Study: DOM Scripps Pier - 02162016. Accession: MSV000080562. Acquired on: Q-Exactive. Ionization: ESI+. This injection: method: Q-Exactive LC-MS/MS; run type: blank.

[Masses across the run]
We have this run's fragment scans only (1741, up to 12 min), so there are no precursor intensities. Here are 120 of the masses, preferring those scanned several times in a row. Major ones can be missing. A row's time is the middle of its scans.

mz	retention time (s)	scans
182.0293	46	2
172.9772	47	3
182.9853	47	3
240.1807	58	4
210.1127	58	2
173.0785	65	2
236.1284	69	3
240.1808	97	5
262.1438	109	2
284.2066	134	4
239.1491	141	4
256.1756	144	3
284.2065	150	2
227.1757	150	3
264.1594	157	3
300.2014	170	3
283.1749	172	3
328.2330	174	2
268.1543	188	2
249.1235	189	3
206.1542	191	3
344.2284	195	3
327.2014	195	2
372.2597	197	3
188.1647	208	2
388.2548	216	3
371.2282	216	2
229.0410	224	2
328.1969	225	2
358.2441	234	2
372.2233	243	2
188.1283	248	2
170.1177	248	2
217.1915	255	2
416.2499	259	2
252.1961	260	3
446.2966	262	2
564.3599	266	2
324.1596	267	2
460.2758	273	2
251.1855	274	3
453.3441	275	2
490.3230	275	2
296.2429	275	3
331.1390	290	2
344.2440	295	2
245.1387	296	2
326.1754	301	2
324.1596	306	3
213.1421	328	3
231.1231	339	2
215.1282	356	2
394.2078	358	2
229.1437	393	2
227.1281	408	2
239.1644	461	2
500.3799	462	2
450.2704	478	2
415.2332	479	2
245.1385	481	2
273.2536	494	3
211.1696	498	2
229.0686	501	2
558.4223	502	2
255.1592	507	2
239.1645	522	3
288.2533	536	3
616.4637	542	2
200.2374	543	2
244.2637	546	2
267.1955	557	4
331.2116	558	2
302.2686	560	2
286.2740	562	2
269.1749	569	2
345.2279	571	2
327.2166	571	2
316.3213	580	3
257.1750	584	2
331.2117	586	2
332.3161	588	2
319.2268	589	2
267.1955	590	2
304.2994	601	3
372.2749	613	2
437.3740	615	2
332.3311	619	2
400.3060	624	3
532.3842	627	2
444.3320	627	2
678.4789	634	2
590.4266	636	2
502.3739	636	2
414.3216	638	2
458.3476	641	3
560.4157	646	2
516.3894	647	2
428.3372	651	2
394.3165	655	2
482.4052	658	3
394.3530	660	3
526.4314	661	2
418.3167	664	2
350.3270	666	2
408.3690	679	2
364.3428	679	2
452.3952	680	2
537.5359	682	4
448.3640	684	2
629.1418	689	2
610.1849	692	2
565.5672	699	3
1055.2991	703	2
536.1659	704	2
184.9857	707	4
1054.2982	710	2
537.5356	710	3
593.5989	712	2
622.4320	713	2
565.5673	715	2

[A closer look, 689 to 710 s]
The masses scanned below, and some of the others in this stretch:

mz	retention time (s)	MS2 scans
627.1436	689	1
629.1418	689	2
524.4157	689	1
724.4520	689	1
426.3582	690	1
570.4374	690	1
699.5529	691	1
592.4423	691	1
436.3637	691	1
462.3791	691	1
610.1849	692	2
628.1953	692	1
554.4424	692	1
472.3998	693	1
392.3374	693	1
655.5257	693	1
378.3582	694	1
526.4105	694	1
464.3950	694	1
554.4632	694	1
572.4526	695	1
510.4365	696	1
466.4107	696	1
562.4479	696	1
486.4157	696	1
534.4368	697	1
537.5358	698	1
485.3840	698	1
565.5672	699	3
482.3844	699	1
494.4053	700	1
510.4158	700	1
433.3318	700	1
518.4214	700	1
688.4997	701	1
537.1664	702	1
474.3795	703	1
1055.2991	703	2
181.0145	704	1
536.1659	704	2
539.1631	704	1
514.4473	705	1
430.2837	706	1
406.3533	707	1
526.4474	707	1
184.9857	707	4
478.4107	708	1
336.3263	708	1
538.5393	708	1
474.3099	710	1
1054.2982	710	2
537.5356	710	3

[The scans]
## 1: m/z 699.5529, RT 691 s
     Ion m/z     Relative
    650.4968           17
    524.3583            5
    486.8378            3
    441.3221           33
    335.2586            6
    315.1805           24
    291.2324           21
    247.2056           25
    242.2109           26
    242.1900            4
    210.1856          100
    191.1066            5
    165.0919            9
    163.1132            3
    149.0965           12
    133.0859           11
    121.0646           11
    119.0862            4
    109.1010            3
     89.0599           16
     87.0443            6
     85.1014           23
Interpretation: Formula candidates: C39H75N2O8+ 0.55. If C39H75N2O8+: fragment formulas: 441.3221 C25H45O6+, 335.2586 C21H35O3+, 315.1805 C16H27O6+, 291.2324 C19H31O2+, 247.2056 C17H27O+, 242.2109 C14H28NO2+, 210.1856 C13H24NO+, 191.1066 C12H15O2+, 165.0919 C10H13O2+, 149.0965 C10H13O+, 121.0646 C8H9O+, 119.0862 C9H11+, 87.0443 C4H7O2+, 85.1014 C6H13+. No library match.

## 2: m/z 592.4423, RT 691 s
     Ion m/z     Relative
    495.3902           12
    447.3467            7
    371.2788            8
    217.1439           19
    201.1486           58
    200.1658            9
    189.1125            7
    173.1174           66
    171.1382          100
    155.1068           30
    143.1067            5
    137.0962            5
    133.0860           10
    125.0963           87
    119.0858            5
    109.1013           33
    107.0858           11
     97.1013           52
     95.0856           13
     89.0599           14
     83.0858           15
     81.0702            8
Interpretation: Formula candidates: C31H62NO9+ 0.79. If C31H62NO9+: assigned product ions: 495.3902 C26H55O8+, 447.3467 C28H47O4+, 371.2788 C21H39O5+, 217.1439 C11H21O4+, 201.1486 C11H21O3+, 200.1658 C11H22NO2+, 189.1125 C9H17O4+, 173.1174 C9H17O3+, 171.1382 C10H19O2+, 155.1068 C9H15O2+, 143.1067 C8H15O2+, 137.0962 C9H13O+, 125.0963 C8H13O+, 119.0858 C9H11+, 109.1013 C8H13+, 107.0858 C8H11+, 97.1013 C7H13+, 95.0856 C7H11+, 83.0858 C6H11+, 81.0702 C6H9+. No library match.

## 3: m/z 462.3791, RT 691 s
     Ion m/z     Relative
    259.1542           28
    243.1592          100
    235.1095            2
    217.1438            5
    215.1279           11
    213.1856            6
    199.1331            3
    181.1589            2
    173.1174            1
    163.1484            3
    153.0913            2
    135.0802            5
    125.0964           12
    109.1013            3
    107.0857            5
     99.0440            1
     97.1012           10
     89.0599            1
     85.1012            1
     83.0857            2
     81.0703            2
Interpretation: Ion formula probably C25H52NO6+. This ion alone may not settle the call.
Peak formulas, by exact mass: 243.1592 C13H23O4+ | 217.1438 C11H21O4+ | 215.1279 C11H19O4+ | 213.1856 C13H25O2+ | 135.0802 C9H11O+ | 125.0964 C8H13O+ | 107.0857 C8H11+ | 97.1012 C7H13+

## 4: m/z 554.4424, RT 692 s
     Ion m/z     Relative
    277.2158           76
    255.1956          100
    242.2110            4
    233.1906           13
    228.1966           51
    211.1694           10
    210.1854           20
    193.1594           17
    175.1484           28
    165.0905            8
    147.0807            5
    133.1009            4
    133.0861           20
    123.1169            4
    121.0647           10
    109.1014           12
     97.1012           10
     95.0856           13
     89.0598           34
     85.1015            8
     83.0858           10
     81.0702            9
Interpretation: Ion formula probably C32H60NO6+.
Peak formulas, by exact mass: 277.2158 C18H29O2+ | 255.1956 C15H27O3+ | 242.2110 C14H28NO2+ | 233.1906 C16H25O+ | 228.1966 C13H26NO2+ | 211.1694 C13H23O2+ | 210.1854 C13H24NO+ | 193.1594 C13H21O+ | 175.1484 C13H19+ | 165.0905 C10H13O2+ | 147.0807 C10H11O+ | 133.1009 C10H13+ | 123.1169 C9H15+ | 121.0647 C8H9O+ | 109.1014 C8H13+ | 97.1012 C7H13+ | 95.0856 C7H11+ | 85.1015 C6H13+ | 83.0858 C6H11+ | 81.0702 C6H9+

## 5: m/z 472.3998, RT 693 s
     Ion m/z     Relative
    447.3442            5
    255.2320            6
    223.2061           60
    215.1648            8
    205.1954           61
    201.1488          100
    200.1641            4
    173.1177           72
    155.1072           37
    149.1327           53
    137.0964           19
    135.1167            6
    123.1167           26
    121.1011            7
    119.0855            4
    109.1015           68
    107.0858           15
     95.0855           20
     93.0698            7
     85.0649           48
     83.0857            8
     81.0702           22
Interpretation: Ion formula probably C27H54NO5+.
Peak formulas, by exact mass: 255.2320 C16H31O2+ | 223.2061 C15H27O+ | 215.1648 C12H23O3+ | 205.1954 C15H25+ | 201.1488 C11H21O3+ | 200.1641 C11H22NO2+ | 173.1177 C9H17O3+ | 155.1072 C9H15O2+ | 149.1327 C11H17+ | 137.0964 C9H13O+ | 135.1167 C10H15+ | 123.1167 C9H15+ | 121.1011 C9H13+ | 119.0855 C9H11+ | 109.1015 C8H13+ | 107.0858 C8H11+ | 95.0855 C7H11+ | 93.0698 C7H9+ | 85.0649 C5H9O+ | 83.0857 C6H11+ | 81.0702 C6H9+

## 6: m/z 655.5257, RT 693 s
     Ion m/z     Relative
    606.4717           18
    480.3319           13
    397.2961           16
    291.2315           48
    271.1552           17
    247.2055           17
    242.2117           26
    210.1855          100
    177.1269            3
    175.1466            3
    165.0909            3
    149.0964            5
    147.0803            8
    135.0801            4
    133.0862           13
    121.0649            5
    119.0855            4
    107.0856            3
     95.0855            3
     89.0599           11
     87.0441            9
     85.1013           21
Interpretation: Small ions: 149.0964 C10H13O+, 133.0862 C6H13O3+, 89.0599 C4H9O2+, 87.0441 C4H7O2+, 85.1013 C6H13+. No confident formula. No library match.

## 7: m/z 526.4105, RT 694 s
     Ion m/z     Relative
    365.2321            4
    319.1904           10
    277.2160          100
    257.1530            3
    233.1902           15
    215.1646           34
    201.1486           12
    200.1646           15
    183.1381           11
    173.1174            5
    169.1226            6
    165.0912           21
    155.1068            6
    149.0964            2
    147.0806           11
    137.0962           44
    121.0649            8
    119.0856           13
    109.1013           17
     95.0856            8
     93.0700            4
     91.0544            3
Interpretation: Ion formula probably C30H56NO6+.
Peak formulas, by exact mass: 277.2160 C18H29O2+ | 233.1902 C16H25O+ | 215.1646 C12H23O3+ | 201.1486 C11H21O3+ | 200.1646 C11H22NO2+ | 183.1381 C11H19O2+ | 173.1174 C9H17O3+ | 169.1226 C10H17O2+ | 165.0912 C10H13O2+ | 155.1068 C9H15O2+ | 147.0806 C10H11O+ | 137.0962 C9H13O+ | 121.0649 C8H9O+ | 119.0856 C9H11+ | 109.1013 C8H13+ | 95.0856 C7H11+ | 93.0700 C7H9+

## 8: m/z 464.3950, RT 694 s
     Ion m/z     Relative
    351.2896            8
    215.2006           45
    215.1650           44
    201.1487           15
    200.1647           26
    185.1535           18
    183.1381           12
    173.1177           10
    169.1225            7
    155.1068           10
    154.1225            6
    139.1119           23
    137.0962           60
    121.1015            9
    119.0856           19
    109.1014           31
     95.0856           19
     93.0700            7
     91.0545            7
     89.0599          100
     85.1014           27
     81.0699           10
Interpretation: The ion is C25H54NO6+.
Peak formulas, by exact mass: 351.2896 C22H39O3+ | 215.2006 C13H27O2+ | 215.1650 C12H23O3+ | 201.1487 C11H21O3+ | 200.1647 C11H22NO2+ | 185.1535 C11H21O2+ | 183.1381 C11H19O2+ | 173.1177 C9H17O3+ | 169.1225 C10H17O2+ | 155.1068 C9H15O2+ | 154.1225 C9H16NO+ | 139.1119 C9H15O+ | 137.0962 C9H13O+ | 121.1015 C9H13+ | 119.0856 C9H11+ | 109.1014 C8H13+ | 95.0856 C7H11+ | 93.0700 C7H9+ | 91.0545 C7H7+ | 85.1014 C6H13+ | 81.0699 C6H9+

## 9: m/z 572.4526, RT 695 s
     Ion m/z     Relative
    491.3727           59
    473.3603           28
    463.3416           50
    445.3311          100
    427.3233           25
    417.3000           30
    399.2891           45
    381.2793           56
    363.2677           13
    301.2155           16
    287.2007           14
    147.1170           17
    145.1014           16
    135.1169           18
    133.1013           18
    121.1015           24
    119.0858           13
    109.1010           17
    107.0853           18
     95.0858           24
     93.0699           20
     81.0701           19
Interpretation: Ion formula probably C32H62NO7+. This ion alone may not settle the call.

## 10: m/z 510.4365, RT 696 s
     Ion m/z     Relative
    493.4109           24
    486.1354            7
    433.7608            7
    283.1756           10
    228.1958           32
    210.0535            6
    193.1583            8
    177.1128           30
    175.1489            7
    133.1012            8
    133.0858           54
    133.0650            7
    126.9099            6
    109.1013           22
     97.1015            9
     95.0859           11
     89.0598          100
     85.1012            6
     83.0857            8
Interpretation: The ion is C27H60NO7+.
Peak formulas, by exact mass: 493.4109 C27H57O7+ (NH3 lost) | 283.1756 C12H27O7+ | 228.1958 C13H26NO2+ | 193.1583 C13H21O+ | 175.1489 C13H19+ | 133.1012 C10H13+ | 133.0650 C9H9O+ | 109.1013 C8H13+ | 97.1015 C7H13+ | 95.0859 C7H11+ | 85.1012 C6H13+ | 83.0857 C6H11+

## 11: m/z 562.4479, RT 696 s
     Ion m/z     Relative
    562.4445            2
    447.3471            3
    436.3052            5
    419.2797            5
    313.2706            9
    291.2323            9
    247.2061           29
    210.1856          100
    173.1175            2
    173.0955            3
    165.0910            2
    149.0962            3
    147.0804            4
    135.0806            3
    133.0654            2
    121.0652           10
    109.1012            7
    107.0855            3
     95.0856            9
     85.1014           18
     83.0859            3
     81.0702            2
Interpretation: Formula candidates: C34H60NO5+ 0.90. If C34H60NO5+: fragment formulas: 436.3052 C25H42NO5+, 419.2797 C25H39O5+, 291.2323 C19H31O2+, 247.2061 C17H27O+, 210.1856 C13H24NO+, 147.0804 C10H11O+, 121.0652 C8H9O+, 109.1012 C8H13+, 95.0856 C7H11+, 85.1014 C6H13+. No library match.

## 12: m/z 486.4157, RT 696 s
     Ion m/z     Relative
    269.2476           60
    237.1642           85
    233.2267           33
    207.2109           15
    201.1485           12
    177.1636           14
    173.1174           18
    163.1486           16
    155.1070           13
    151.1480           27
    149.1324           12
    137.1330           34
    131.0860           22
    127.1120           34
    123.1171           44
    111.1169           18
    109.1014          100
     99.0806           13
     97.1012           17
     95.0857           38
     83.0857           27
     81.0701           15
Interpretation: Ion formula probably C28H56NO5+.
Peak formulas, by exact mass: 269.2476 C17H33O2+ | 237.1642 C18H21+ | 233.2267 C17H29+ | 207.2109 C15H27+ | 201.1485 C11H21O3+ | 177.1636 C13H21+ | 173.1174 C9H17O3+ | 163.1486 C12H19+ | 155.1070 C9H15O2+ | 151.1480 C11H19+ | 149.1324 C11H17+ | 137.1330 C10H17+ | 131.0860 C10H11+ | 127.1120 C8H15O+ | 123.1171 C9H15+ | 111.1169 C8H15+ | 109.1014 C8H13+ | 99.0806 C6H11O+ | 97.1012 C7H13+ | 95.0857 C7H11+ | 83.0857 C6H11+ | 81.0701 C6H9+

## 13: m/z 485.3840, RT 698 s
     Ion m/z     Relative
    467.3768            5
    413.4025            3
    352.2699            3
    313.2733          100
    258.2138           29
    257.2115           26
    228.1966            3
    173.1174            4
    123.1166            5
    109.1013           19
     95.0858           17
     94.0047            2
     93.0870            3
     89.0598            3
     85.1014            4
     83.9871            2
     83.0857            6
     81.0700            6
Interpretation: Likely formula C28H52O6 ([M+H]+, ion C28H53O6+).
Peak formulas, by exact mass: 313.2733 C19H37O3+ (C9H16O3 lost) | 257.2115 C15H29O3+ | 123.1166 C9H15+ | 109.1013 C8H13+ | 95.0858 C7H11+ | 85.1014 C6H13+ | 83.0857 C6H11+ | 81.0700 C6H9+

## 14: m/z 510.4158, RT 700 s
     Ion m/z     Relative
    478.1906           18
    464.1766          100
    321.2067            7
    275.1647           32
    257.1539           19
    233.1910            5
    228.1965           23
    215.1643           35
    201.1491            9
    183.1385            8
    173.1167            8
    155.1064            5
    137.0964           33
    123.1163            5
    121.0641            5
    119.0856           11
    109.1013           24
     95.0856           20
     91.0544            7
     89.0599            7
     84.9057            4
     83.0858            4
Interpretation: Ion formula probably C30H56NO5+. This ion alone may not settle the call.
Peak formulas, by exact mass: 275.1647 C17H23O3+ | 257.1539 C17H21O2+ | 233.1910 C16H25O+ | 228.1965 C13H26NO2+ | 215.1643 C12H23O3+ | 201.1491 C11H21O3+ | 183.1385 C11H19O2+ | 173.1167 C9H17O3+ | 155.1064 C9H15O2+ | 137.0964 C9H13O+ | 123.1163 C9H15+ | 121.0641 C8H9O+ | 119.0856 C9H11+ | 109.1013 C8H13+ | 95.0856 C7H11+ | 91.0544 C7H7+ | 83.0858 C6H11+

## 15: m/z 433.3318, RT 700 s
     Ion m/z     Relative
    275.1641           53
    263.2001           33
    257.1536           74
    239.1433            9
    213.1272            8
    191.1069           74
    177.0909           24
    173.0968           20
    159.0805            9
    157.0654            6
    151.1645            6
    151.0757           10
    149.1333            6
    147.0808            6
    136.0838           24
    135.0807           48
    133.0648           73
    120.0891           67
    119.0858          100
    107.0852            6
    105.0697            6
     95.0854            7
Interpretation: Ion formula probably C27H45O4+.
Peak formulas, by exact mass: 275.1641 C17H23O3+ (C10H22O lost) | 263.2001 C17H27O2+ (C10H18O2 lost) | 213.1272 C15H17O+ | 191.1069 C12H15O2+ | 177.0909 C11H13O2+ | 173.0968 C12H13O+ | 159.0805 C11H11O+ | 157.0654 C11H9O+ | 151.0757 C9H11O2+ | 149.1333 C11H17+ | 147.0808 C10H11O+ | 135.0807 C9H11O+ | 133.0648 C9H9O+ | 119.0858 C9H11+ | 107.0852 C8H11+ | 105.0697 C8H9+ | 95.0854 C7H11+

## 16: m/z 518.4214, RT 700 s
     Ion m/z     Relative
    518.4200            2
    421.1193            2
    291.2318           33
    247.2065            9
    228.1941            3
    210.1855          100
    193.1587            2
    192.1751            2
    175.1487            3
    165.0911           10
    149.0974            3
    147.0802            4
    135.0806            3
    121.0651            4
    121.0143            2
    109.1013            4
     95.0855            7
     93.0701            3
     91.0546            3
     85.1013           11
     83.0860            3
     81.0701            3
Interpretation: Ion formula probably C32H56NO4+.
Peak formulas, by exact mass: 518.4200 C32H56NO4+ precursor | 291.2318 C19H31O2+ | 247.2065 C17H27O+ | 210.1855 C13H24NO+ | 165.0911 C10H13O2+ | 147.0802 C10H11O+ | 109.1013 C8H13+ | 95.0855 C7H11+ | 85.1013 C6H13+

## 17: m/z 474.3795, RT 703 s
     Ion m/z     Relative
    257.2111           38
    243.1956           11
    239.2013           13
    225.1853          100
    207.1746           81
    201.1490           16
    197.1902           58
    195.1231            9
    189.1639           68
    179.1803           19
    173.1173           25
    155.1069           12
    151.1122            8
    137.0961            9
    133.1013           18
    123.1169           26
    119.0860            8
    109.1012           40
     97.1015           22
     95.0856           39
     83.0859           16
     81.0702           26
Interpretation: The ion is C26H52NO6+.
Peak formulas, by exact mass: 257.2111 C15H29O3+ | 243.1956 C14H27O3+ | 239.2013 C15H27O2+ | 225.1853 C14H25O2+ | 207.1746 C14H23O+ | 201.1490 C11H21O3+ | 197.1902 C13H25O+ | 195.1231 C8H19O5+ | 189.1639 C14H21+ | 179.1803 C13H23+ | 173.1173 C9H17O3+ | 155.1069 C9H15O2+ | 151.1122 C10H15O+ | 137.0961 C9H13O+ | 133.1013 C10H13+ | 123.1169 C9H15+ | 119.0860 C9H11+ | 109.1012 C8H13+ | 97.1015 C7H13+ | 95.0856 C7H11+ | 83.0859 C6H11+ | 81.0702 C6H9+

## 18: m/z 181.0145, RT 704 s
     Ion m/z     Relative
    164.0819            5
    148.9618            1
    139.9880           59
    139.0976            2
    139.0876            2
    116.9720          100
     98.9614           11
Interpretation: Likely inorganic or metal-containing ion.

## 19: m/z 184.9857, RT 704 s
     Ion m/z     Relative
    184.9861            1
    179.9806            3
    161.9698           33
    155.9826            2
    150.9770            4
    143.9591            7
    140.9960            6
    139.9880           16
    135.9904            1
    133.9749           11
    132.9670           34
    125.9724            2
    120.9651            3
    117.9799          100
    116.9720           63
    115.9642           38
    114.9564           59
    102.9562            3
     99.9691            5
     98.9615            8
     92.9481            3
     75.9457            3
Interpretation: Likely inorganic or metal-containing ion.

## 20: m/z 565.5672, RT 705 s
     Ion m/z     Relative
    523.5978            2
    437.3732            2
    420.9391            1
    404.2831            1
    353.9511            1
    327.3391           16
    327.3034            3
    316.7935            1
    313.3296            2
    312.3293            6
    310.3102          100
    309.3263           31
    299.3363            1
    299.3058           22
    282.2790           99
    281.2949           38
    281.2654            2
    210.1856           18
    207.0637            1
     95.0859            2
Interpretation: [M+H]+ of C36H72N2O2; probably N-[2-(hexadecanoylamino)ethyl]octadecanamide, CCCCCCCCCCCCCCCCCC(=O)NCCNC(=O)CCCCCCCCCCCCCCC or a near isomer. Class: Fatty Acyls.
Peak formulas, by exact mass: 310.3102 C20H40NO+ | 309.3263 C20H41N2+ | 299.3058 C18H39N2O+ | 282.2790 C18H36NO+ | 281.2949 C18H37N2+ | 210.1856 C13H24NO+

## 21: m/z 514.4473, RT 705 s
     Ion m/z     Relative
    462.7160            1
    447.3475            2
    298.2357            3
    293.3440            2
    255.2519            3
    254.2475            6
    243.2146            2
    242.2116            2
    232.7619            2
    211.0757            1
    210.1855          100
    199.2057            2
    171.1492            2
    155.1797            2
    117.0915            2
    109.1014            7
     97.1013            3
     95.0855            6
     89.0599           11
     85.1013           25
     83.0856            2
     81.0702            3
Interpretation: Formula candidates: C30H60NO5+ 0.82. If C30H60NO5+: assigned ions: 254.2475 C16H32NO+, 210.1855 C13H24NO+, 109.1014 C8H13+, 95.0855 C7H11+, 85.1013 C6H13+. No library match.

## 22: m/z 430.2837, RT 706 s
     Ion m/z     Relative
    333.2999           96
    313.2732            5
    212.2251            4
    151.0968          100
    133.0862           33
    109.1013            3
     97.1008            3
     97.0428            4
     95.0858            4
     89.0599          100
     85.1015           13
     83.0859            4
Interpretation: [M+NH4]+ of C19H40O7S; probably 2-[2-(2-tridecoxyethoxy)ethoxy]ethyl hydrogen sulfate, CCCCCCCCCCCCCOCCOCCOCCOS(=O)(=O)O or a near isomer. Class: Organic sulfuric acids and derivatives.
Peak formulas, by exact mass: 333.2999 C19H41O4+ (H3NO3S lost) | 151.0968 C6H15O4+ | 133.0862 C6H13O3+ | 95.0858 C7H11+ | 89.0599 C4H9O2+ | 85.1015 C6H13+

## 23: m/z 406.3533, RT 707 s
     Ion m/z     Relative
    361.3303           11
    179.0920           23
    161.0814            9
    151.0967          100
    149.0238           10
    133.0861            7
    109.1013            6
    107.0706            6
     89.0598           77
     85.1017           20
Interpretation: Ion formula probably C22H48NO5+.
Peak formulas, by exact mass: 179.0920 C7H15O5+ | 161.0814 C7H13O4+ | 151.0967 C6H15O4+ | 109.1013 C8H13+ | 107.0706 C4H11O3+ | 85.1017 C6H13+

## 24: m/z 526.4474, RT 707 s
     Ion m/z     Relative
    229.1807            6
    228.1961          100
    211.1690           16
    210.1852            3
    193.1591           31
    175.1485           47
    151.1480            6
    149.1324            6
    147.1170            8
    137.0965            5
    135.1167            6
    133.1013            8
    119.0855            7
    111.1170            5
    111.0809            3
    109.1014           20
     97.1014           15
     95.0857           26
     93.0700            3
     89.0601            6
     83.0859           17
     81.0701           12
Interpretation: Ion formula probably C31H60NO5+. A better scan would help confirm this.
Peak formulas, by exact mass: 229.1807 C13H25O3+ | 228.1961 C13H26NO2+ | 211.1690 C13H23O2+ | 193.1591 C13H21O+ | 175.1485 C13H19+ | 151.1480 C11H19+ | 149.1324 C11H17+ | 147.1170 C11H15+ | 137.0965 C9H13O+ | 135.1167 C10H15+ | 133.1013 C10H13+ | 119.0855 C9H11+ | 111.1170 C8H15+ | 109.1014 C8H13+ | 97.1014 C7H13+ | 95.0857 C7H11+ | 83.0859 C6H11+ | 81.0701 C6H9+

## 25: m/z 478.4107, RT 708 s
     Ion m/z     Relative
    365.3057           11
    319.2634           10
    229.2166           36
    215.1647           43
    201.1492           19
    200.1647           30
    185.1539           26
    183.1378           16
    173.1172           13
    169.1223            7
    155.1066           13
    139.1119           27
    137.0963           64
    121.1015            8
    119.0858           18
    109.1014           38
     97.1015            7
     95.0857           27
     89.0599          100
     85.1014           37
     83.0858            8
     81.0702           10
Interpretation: The ion is C26H56NO6+. Class: Fatty Acyls.
Peak formulas, by exact mass: 365.3057 C23H41O3+ | 229.2166 C14H29O2+ | 215.1647 C12H23O3+ | 201.1492 C11H21O3+ | 200.1647 C11H22NO2+ | 185.1539 C11H21O2+ | 183.1378 C11H19O2+ | 173.1172 C9H17O3+ | 169.1223 C10H17O2+ | 155.1066 C9H15O2+ | 139.1119 C9H15O+ | 137.0963 C9H13O+ | 121.1015 C9H13+ | 119.0858 C9H11+ | 109.1014 C8H13+ | 97.1015 C7H13+ | 95.0857 C7H11+ | 85.1014 C6H13+ | 83.0858 C6H11+ | 81.0702 C6H9+

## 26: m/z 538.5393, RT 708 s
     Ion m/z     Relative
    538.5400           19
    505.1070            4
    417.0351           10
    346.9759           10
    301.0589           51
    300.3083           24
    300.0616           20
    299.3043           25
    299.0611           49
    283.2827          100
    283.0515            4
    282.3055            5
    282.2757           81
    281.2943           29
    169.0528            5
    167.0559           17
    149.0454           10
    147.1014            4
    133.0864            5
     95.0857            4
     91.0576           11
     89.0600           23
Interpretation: The ion is C34H69N2O2+. What was isolated is the M+1 isotope of that ion.

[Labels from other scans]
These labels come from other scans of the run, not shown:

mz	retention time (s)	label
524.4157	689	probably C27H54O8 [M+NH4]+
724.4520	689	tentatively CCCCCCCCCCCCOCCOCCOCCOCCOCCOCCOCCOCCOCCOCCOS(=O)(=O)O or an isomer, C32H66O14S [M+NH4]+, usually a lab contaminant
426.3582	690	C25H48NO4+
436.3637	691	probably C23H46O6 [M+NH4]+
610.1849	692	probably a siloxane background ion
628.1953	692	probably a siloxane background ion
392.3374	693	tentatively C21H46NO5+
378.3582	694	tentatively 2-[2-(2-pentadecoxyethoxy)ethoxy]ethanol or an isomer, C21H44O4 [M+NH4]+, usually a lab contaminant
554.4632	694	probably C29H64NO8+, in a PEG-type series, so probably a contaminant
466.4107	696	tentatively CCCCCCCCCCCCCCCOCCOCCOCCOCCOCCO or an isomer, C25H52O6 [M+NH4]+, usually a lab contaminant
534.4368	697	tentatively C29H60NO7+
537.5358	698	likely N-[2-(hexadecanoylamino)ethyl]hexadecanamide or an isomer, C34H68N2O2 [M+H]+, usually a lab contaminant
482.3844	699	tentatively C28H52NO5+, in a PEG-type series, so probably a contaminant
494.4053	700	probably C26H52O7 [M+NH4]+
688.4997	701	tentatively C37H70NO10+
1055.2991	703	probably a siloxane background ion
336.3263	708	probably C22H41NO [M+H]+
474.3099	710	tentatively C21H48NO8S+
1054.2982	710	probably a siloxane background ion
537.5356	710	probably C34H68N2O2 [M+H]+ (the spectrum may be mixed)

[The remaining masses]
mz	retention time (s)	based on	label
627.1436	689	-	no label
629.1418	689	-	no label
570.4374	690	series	likely an ethoxylated polymer, one of a series 44.026 Da apart in neutral mass
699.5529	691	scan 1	no label
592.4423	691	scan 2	no label
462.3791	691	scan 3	tentatively C25H52NO6+
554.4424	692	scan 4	tentatively C32H60NO6+
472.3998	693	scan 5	tentatively C27H54NO5+
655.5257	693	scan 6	no label
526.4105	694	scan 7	tentatively C30H56NO6+, in a PEG-type series, so probably a contaminant
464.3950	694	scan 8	C25H54NO6+
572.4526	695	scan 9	tentatively C32H62NO7+
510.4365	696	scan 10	C27H60NO7+, in a PEG-type series, so probably a contaminant
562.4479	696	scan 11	no label
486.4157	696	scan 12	tentatively C28H56NO5+
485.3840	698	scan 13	probably C28H52O6 [M+H]+
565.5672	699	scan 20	likely N-[2-(hexadecanoylamino)ethyl]octadecanamide or an isomer, C36H72N2O2 [M+H]+, usually a lab contaminant
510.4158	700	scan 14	tentatively C30H56NO5+
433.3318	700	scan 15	tentatively C27H45O4+
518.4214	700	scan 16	tentatively C32H56NO4+
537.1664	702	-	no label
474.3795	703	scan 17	C26H52NO6+
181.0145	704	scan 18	probably an inorganic or metal-containing ion
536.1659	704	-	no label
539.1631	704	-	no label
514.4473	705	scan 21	no label
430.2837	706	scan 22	likely 2-[2-(2-tridecoxyethoxy)ethoxy]ethyl hydrogen sulfate or an isomer, C19H40O7S [M+NH4]+, usually a lab contaminant
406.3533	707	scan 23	tentatively C22H48NO5+
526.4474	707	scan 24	tentatively C31H60NO5+
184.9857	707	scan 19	probably an inorganic or metal-containing ion
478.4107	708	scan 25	C26H56NO6+
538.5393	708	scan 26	perhaps an isotope peak of C34H69N2O2+